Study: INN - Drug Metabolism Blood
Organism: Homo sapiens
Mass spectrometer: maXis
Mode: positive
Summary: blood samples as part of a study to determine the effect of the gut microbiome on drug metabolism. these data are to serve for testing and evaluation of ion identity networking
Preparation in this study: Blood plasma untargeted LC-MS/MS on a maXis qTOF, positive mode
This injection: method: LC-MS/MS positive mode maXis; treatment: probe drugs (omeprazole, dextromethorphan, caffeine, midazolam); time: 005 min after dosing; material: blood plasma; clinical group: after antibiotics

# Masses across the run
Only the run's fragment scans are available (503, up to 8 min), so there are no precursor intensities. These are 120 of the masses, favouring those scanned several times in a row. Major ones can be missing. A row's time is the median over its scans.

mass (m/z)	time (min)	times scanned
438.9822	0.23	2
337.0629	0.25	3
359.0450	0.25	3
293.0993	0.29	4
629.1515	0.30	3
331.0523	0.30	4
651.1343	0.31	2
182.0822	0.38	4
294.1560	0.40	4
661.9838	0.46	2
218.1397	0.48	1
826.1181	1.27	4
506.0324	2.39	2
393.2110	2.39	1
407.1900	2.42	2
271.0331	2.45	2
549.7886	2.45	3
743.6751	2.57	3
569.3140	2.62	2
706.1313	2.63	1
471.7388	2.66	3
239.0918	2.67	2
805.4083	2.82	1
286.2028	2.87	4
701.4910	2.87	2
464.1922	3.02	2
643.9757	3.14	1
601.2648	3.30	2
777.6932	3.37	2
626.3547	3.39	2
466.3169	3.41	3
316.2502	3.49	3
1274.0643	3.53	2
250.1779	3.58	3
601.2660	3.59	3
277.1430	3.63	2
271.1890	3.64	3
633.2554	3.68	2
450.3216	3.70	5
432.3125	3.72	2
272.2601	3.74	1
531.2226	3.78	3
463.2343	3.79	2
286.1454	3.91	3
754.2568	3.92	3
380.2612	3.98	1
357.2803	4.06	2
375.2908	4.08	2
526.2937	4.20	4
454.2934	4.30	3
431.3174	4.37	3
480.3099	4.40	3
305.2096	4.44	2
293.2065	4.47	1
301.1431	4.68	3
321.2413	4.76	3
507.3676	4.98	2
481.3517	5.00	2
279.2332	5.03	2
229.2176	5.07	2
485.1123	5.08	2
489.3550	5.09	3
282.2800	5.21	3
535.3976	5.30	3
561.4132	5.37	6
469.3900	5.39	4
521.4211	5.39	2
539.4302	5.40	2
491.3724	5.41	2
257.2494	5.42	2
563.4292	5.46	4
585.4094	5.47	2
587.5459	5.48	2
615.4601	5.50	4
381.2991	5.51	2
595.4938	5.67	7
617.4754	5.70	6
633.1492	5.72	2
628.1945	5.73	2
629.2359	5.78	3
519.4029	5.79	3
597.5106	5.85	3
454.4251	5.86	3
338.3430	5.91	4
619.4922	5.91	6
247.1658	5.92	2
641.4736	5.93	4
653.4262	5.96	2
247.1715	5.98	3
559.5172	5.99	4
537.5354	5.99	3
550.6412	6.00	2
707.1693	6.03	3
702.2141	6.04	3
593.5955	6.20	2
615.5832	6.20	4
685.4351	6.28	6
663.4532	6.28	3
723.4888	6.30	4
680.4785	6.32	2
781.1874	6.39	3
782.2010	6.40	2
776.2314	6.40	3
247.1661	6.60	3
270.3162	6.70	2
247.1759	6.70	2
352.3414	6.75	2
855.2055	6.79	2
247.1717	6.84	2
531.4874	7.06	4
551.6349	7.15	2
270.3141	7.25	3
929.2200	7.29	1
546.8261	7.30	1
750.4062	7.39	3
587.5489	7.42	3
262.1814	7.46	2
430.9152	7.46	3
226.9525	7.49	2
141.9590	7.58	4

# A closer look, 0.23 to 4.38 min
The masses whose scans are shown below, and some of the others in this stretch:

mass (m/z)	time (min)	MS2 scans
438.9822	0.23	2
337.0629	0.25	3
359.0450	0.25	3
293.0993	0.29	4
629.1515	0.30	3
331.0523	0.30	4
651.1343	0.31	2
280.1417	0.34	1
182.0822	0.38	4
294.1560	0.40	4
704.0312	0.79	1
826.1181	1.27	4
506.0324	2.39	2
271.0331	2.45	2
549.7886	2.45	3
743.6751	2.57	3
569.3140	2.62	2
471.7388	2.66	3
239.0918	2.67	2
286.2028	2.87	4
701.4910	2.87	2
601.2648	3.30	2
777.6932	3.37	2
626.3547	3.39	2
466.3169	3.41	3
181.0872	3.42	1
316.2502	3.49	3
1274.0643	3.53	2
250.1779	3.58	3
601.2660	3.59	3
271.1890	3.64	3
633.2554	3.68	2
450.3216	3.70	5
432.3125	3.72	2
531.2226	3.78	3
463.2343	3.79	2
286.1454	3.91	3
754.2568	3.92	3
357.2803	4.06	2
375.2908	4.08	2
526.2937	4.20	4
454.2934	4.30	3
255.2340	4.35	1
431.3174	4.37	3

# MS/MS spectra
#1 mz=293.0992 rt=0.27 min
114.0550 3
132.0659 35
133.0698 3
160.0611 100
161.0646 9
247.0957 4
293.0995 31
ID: Level 2: EDTA | C10H16N2O8 | [M+H]+ | O=C(O)CN(CCN(CC(=O)O)CC(=O)O)CC(=O)O. Belongs to Organic acids and derivatives / Carboxylic acids and derivatives.
Peak formulas, by exact mass:
- m/z 114.0550 C5H8NO2+
- m/z 132.0659 C5H10NO3+
- m/z 160.0611 C6H10NO4+
- m/z 293.0995 precursor

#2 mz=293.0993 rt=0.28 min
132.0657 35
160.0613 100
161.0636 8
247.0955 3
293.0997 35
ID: C10H16N2O8, seen as [M+H]+. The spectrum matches EDTA, O=C(O)CN(CCN(CC(=O)O)CC(=O)O)CC(=O)O (MSI level 2). Isomers are not excluded. Class: Organic acids and derivatives > Carboxylic acids and derivatives.
Peak formulas, by exact mass:
- m/z 132.0657 C5H10NO3+
- m/z 160.0613 C6H10NO4+
- m/z 293.0997 precursor

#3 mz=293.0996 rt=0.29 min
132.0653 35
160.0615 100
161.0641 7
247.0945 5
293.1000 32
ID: C10H16N2O8, seen as [M+H]+; assigned to EDTA, O=C(O)CN(CCN(CC(=O)O)CC(=O)O)CC(=O)O. Estimated probability 0.94. Class: Carboxylic acids and derivatives.
Structure candidates for C10H16N2O8 [M+H]+, most likely first:
- EDTA, O=C(O)CN(CCN(CC(=O)O)CC(=O)O)CC(=O)O: 0.94
- not listed: 0.06
Peak formulas, by exact mass:
- m/z 132.0653 C5H10NO3+
- m/z 160.0615 C6H10NO4+
- m/z 247.0945 C9H15N2O6+ (CH2O2 lost)
- m/z 293.1000 precursor

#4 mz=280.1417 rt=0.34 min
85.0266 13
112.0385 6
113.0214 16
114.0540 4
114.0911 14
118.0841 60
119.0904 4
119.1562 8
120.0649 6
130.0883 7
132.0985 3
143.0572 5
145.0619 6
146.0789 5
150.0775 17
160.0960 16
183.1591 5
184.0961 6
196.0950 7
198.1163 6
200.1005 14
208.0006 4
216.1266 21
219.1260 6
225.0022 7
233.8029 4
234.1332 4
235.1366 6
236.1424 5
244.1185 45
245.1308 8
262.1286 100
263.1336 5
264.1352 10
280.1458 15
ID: C11H22NO7+; most likely C11H21NO7 as [M+H]+. No structure assigned. Estimated probability 0.94. Class: Carboxylic acids and derivatives.
Structure candidates for C11H21NO7 [M+H]+, most likely first:
- CC(C)C(NC(C=O)C(O)C(O)C(O)CO)C(=O)O: 0.18
- CC(C)C(NC1OC(CO)C(O)C(O)C1O)C(=O)O: 0.17
- N-(1-deoxy-fructopyranos-1-yl)-valine betaine, CC(C)C(NCC1(O)OCC(O)C(O)C1O)C(=O)O: 0.04
- N-(1-Deoxy-1-fructosyl)valine, CC(C)C(NCC1(O)OC(CO)C(O)C1O)C(=O)O: 0.03
- not listed: 0.58
Peak formulas, by exact mass:
- m/z 85.0266 C4H5O2+
- m/z 112.0385 C5H6NO2+
- m/z 113.0214 C5H5O3+
- m/z 114.0540 C5H8NO2+
- m/z 114.0911 C6H12NO+
- m/z 120.0649 C4H10NO3+
- m/z 150.0775 C5H12NO4+
- m/z 160.0960 C7H14NO3+
- m/z 184.0961 C9H14NO3+
- m/z 196.0950 C10H14NO3+
- m/z 234.1332 C10H20NO5+ (CH2O2 lost)
- m/z 244.1185 C11H18NO5+ (2 H2O lost)
- m/z 262.1286 C11H20NO6+ (H2O lost)

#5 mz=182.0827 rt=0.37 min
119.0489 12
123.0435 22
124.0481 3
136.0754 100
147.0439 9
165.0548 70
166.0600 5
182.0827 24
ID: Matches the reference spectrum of Tyrosine. Formula C9H11NO3, ion [M+H]+, structure NC(Cc1ccc(O)cc1)C(=O)O. Class: Carboxylic acids and derivatives.
Peak formulas, by exact mass:
- m/z 119.0489 C8H7O+ (CH5NO2 lost)
- m/z 123.0435 C7H7O2+ (C2H5NO lost)
- m/z 136.0754 C8H10NO+ (CH2O2 lost)
- m/z 147.0439 C9H7O2+ (H2O + NH3 lost)
- m/z 165.0548 C9H9O3+ (NH3 lost)
- m/z 182.0827 precursor

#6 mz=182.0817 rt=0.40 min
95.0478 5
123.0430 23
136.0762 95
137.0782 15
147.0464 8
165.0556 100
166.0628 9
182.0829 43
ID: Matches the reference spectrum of Tyrosine. Formula C9H11NO3, ion [M+H]+, structure NC(Cc1ccc(O)cc1)C(=O)O. Class: Carboxylic acids and derivatives.
Peak formulas, by exact mass:
- m/z 123.0430 C7H7O2+ (C2H5NO lost)
- m/z 136.0762 C8H10NO+ (CH2O2 lost)
- m/z 165.0556 C9H9O3+ (NH3 lost)
- m/z 182.0829 precursor

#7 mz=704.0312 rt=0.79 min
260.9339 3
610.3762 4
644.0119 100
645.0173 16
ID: C18H21ClF2N3O22+ fits the precursor's mass; [M+H]+ of C18H20ClF2N3O22. Structure not assigned.

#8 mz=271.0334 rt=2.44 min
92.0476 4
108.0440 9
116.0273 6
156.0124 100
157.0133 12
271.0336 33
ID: Neutral formula C9H10N4O2S2 ([M+H]+); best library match sulfamethizole, SMILES Cc1nnc(NS(=O)(=O)c2ccc(N)cc2)s1. Compound class: Benzenoids / Benzene and substituted derivatives.
Peak formulas, by exact mass:
- m/z 108.0440 C6H6NO+
- m/z 116.0273 C3H6N3S+
- m/z 156.0124 C6H6NO2S+
- m/z 271.0336 precursor

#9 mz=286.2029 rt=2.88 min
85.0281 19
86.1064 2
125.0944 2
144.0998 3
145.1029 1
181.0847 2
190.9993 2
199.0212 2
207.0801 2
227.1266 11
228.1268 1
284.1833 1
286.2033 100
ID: acylcarnitine; CAR 8:1; C15H27NO4; [M+H]+. Double-bond position and branching are not determined.
Peak formulas, by exact mass:
- m/z 85.0281 C4H5O2+
- m/z 125.0944 C8H13O+
- m/z 227.1266 C12H19O4+ (C3H9N lost)
- m/z 286.2033 precursor

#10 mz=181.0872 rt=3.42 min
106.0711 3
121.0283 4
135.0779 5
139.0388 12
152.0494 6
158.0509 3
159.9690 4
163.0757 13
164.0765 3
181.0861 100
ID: C10H13O3+; most likely C10H12O3 as [M+H]+. No structure assigned. Estimated probability 0.98.
Structure candidates for C10H12O3 [M+H]+, most likely first:
- 1-(2,4-Dihydroxyphenyl)-1-butanone, CCCC(=O)c1ccc(O)cc1O: 0.28
- 5,6,7,8-tetrahydro-4H-cyclohepta[c]furan-3-carboxylic acid, O=C(O)c1occ2c1CCCCC2: 0.07
- not listed: 0.65
Peak formulas, by exact mass:
- m/z 121.0283 C7H5O2+ (C3H8O lost)
- m/z 139.0388 C7H7O3+ (C3H6 lost)
- m/z 163.0757 C10H11O2+ (H2O lost)
- m/z 181.0861 precursor

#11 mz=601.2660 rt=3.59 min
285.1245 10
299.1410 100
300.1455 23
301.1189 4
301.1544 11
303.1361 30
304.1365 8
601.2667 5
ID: The ion is C33H37N4O7+. Estimated probability 0.95. Class: Tetrapyrroles and derivatives.
Peak formulas, by exact mass:
- m/z 301.1544 C17H21N2O3+
- m/z 601.2667 precursor

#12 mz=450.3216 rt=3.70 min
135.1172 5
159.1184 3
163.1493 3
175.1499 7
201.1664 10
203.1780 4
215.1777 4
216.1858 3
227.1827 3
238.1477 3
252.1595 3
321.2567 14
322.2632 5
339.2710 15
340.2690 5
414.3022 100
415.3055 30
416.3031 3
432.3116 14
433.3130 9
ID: Tentative: Glycoursodeoxycholic acid (C26H43NO5, [M+H]+), CC(CCC(=O)NCC(=O)O)C1CCC2C3C(O)CC4CC(O)CCC4(C)C3CCC12C, or a close isomer. Belongs to Steroids and steroid derivatives.
Peak formulas, by exact mass:
- m/z 135.1172 C10H15+
- m/z 163.1493 C12H19+
- m/z 175.1499 C13H19+
- m/z 215.1777 C16H23+
- m/z 252.1595 C14H22NO3+
- m/z 321.2567 C24H33+
- m/z 339.2710 C24H35O+
- m/z 414.3022 C26H40NO3+ (2 H2O lost)
- m/z 432.3116 C26H42NO4+ (H2O lost)

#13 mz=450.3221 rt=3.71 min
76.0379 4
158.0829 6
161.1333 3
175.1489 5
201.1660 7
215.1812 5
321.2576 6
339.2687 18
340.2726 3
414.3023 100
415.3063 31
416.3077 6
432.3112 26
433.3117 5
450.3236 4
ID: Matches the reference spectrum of Glycoursodeoxycholic acid. Formula C26H43NO5, ion [M+H]+, structure C(CC(=O)NCC(=O)O)C(C)C1CCC2C3C(O)CC4CC(O)CCC4(C)C3CCC12C. Ambiguous: Glycohyodeoxycholic acid (CC(CCC(=O)NCC(=O)O)C1CCC2C3CC(O)C4CC(O)CCC4(C)C3CCC12C) fits too. Compound class: Lipids and lipid-like molecules / Steroids and steroid derivatives.
Peak formulas, by exact mass:
- m/z 158.0829 C7H12NO3+
- m/z 161.1333 C12H17+
- m/z 175.1489 C13H19+
- m/z 201.1660 C15H21+
- m/z 215.1812 C16H23+
- m/z 321.2576 C24H33+
- m/z 339.2687 C24H35O+
- m/z 414.3023 C26H40NO3+ (2 H2O lost)
- m/z 432.3112 C26H42NO4+ (H2O lost)
- m/z 450.3236 precursor

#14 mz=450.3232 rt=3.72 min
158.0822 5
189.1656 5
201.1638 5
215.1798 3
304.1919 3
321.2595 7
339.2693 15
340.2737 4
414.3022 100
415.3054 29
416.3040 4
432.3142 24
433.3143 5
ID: C26H43NO5, seen as [M+H]+. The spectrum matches Glycoursodeoxycholic acid, CC(CCC(=O)NCC(=O)O)C1CCC2C3C(O)CC4CC(O)CCC4(C)C3CCC12C (MSI level 2). Alternative with the same formula: Glycohyodeoxycholic acid (CC(CCC(=O)NCC(=O)O)C1CCC2C3CC(O)C4CC(O)CCC4(C)C3CCC12C). Belongs to Steroids and steroid derivatives.
Peak formulas, by exact mass:
- m/z 158.0822 C7H12NO3+
- m/z 189.1656 C14H21+
- m/z 201.1638 C15H21+
- m/z 215.1798 C16H23+
- m/z 304.1919 C18H26NO3+
- m/z 321.2595 C24H33+
- m/z 339.2693 C24H35O+
- m/z 414.3022 C26H40NO3+ (2 H2O lost)
- m/z 432.3142 C26H42NO4+ (H2O lost)

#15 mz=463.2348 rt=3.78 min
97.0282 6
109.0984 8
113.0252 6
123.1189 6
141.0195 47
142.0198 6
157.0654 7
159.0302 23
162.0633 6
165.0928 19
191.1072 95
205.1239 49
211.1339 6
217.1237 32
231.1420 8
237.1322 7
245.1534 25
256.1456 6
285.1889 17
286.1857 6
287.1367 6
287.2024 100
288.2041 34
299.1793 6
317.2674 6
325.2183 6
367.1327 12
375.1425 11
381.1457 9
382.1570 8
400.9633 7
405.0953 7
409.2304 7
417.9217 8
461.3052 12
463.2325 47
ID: The ion is C25H35O8+. Estimated probability 0.97.
Peak formulas, by exact mass:
- m/z 97.0282 C5H5O2+
- m/z 113.0252 C5H5O3+
- m/z 141.0195 C6H5O4+
- m/z 157.0654 C11H9O+
- m/z 159.0302 C6H7O5+
- m/z 165.0928 C10H13O2+
- m/z 191.1072 C12H15O2+
- m/z 205.1239 C13H17O2+
- m/z 211.1339 C12H19O3+
- m/z 217.1237 C14H17O2+
- m/z 237.1322 C10H21O6+
- m/z 245.1534 C16H21O2+
- m/z 287.2024 C19H27O2+
- m/z 299.1793 C23H23+
- m/z 375.1425 C20H23O7+ (C5H12O lost)
- m/z 463.2325 precursor

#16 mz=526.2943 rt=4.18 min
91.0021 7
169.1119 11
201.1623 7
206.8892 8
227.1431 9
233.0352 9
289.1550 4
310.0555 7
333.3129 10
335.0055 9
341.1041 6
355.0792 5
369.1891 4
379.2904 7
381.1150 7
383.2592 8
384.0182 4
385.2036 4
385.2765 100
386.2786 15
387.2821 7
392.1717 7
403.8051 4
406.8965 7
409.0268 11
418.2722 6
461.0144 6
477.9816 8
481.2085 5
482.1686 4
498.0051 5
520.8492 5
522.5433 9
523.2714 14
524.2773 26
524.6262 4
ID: Fragments are those of a lysophosphatidylethanolamine. Mass fits LPE 22:6, C27H44NO7P, as [M+H]+.
Peak formulas, by exact mass:
- m/z 91.0021 C2H3O4+
- m/z 201.1623 C15H21+
- m/z 233.0352 C12H10O3P+
- m/z 333.3129 C23H41O+
- m/z 385.2765 C25H37O3+
- m/z 418.2722 C21H41NO5P+

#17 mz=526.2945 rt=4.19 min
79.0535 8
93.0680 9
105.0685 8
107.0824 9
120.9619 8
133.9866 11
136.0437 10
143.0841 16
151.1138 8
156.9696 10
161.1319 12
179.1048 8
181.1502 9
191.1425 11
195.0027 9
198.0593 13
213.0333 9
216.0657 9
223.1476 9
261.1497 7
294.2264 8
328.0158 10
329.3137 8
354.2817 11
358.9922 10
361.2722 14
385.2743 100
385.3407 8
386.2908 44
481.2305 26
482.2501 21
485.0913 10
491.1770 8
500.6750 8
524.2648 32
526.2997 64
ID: [M+H]+ of LPE 22:6, C27H44NO7P (rule-based lipid annotation).
Peak formulas, by exact mass:
- m/z 79.0535 C6H7+
- m/z 93.0680 C7H9+
- m/z 105.0685 C8H9+
- m/z 143.0841 C11H11+
- m/z 161.1319 C12H17+
- m/z 179.1048 C11H15O2+
- m/z 191.1425 C13H19O+
- m/z 261.1497 C16H21O3+
- m/z 354.2817 C24H36NO+
- m/z 361.2722 C23H37O3+
- m/z 385.2743 C25H37O3+
- m/z 481.2305 C25H38O7P+ (C2H7N lost)

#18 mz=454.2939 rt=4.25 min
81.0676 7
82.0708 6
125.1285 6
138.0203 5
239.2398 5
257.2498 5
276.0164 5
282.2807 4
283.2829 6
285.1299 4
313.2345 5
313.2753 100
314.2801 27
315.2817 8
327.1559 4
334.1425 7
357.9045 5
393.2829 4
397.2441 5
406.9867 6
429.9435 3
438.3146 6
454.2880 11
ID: [M+H]+ of LPE 16:0, C21H44NO7P (rule-based lipid annotation).
Peak formulas, by exact mass:
- m/z 138.0203 C6H4NO3+
- m/z 239.2398 C16H31O+
- m/z 257.2498 C16H33O2+
- m/z 313.2345 C18H33O4+
- m/z 313.2753 C19H37O3+
- m/z 327.1559 C13H28O7P+
- m/z 454.2880 precursor

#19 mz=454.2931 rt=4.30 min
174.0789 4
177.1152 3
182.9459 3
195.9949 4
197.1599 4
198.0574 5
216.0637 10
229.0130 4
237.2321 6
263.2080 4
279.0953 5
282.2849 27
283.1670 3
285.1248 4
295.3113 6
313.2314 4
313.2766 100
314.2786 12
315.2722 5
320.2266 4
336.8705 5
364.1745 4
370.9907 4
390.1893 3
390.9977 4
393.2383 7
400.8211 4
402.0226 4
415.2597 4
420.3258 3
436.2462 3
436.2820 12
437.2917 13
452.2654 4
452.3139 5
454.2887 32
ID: [M+H]+ of LPE 16:0, C21H44NO7P (rule-based lipid annotation). Branching and the place of the chain on the backbone are not determined.
Peak formulas, by exact mass:
- m/z 313.2766 C19H37O3+
- m/z 393.2383 C19H38O6P+ (C2H7NO lost)
- m/z 436.2820 C21H43NO6P+ (H2O lost)
- m/z 454.2887 precursor

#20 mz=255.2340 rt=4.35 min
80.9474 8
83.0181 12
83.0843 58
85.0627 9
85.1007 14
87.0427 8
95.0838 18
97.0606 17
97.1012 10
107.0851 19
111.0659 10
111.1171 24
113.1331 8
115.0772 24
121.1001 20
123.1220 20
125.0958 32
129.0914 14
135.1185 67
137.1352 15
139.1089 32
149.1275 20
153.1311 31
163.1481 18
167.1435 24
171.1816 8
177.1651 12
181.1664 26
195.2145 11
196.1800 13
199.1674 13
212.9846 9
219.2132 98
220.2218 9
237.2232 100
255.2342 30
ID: The ion is C16H31O2+. Estimated probability 0.97.
Peak formulas, by exact mass:
- m/z 83.0843 C6H11+
- m/z 85.1007 C6H13+
- m/z 87.0427 C4H7O2+
- m/z 95.0838 C7H11+
- m/z 97.1012 C7H13+
- m/z 107.0851 C8H11+
- m/z 111.1171 C8H15+
- m/z 113.1331 C8H17+
- m/z 115.0772 C6H11O2+
- m/z 121.1001 C9H13+
- m/z 125.0958 C8H13O+
- m/z 129.0914 C7H13O2+
- m/z 135.1185 C10H15+
- m/z 167.1435 C11H19O+ (C5H12O lost)
- m/z 177.1651 C13H21+
- m/z 199.1674 C12H23O2+ (C4H8 lost)
- m/z 219.2132 C16H27+ (2 H2O lost)
- m/z 237.2232 C16H29O+ (H2O lost)
- m/z 255.2342 precursor

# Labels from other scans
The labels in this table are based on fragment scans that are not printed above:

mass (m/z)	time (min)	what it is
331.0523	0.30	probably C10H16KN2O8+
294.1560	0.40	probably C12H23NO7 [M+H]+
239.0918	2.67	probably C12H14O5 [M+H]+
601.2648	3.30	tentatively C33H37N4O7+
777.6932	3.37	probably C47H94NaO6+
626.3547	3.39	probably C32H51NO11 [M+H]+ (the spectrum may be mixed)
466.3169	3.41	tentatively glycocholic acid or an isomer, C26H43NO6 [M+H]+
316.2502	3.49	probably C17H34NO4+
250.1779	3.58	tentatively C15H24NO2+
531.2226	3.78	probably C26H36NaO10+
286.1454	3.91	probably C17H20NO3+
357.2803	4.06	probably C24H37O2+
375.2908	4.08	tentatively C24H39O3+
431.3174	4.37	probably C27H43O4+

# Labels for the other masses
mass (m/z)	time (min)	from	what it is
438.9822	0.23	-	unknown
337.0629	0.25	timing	probably [M+2Na-H]+ of the molecule that gives 293.0993 (putatively EDTA), usually a lab contaminant
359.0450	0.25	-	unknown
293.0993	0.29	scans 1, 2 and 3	putatively EDTA, C10H16N2O8 [M+H]+, usually a lab contaminant
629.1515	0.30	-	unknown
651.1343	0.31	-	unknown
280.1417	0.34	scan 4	probably C11H21NO7 [M+H]+
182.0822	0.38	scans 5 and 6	putatively Tyrosine, C9H11NO3 [M+H]+
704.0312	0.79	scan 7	probably C18H20ClF2N3O22 [M+H]+
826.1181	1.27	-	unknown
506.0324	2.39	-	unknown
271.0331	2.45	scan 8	putatively sulfamethizole, C9H10N4O2S2 [M+H]+, often an added standard
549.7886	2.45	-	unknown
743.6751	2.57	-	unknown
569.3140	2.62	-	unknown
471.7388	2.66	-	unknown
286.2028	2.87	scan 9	CAR 8:1, C15H27NO4 [M+H]+
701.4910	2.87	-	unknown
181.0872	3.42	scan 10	probably C10H12O3 [M+H]+
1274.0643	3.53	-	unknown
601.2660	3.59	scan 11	C33H37N4O7+
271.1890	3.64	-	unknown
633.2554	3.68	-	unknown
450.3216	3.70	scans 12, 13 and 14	putatively Glycoursodeoxycholic acid or an isomer, C26H43NO5 [M+H]+
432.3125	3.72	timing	probably [M+H-H2O]+ of the molecule that gives 450.3216 (putatively Glycoursodeoxycholic acid or an isomer)
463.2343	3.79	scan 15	C25H35O8+
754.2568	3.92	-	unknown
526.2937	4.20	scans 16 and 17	LPE 22:6, C27H44NO7P [M+H]+
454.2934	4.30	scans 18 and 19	LPE 16:0, C21H44NO7P [M+H]+
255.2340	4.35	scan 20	C16H31O2+

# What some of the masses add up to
- At 0.29 min, 2 masses probably come from one molecule, putatively EDTA (C10H16N2O8), usually a lab contaminant: 293.0993 [M+H]+ and 337.0629 [M+2Na-H]+.
- At 3.70 min, 2 masses probably come from one molecule, putatively Glycoursodeoxycholic acid or an isomer (C26H43NO5): 450.3216 [M+H]+ and 432.3125 [M+H-H2O]+.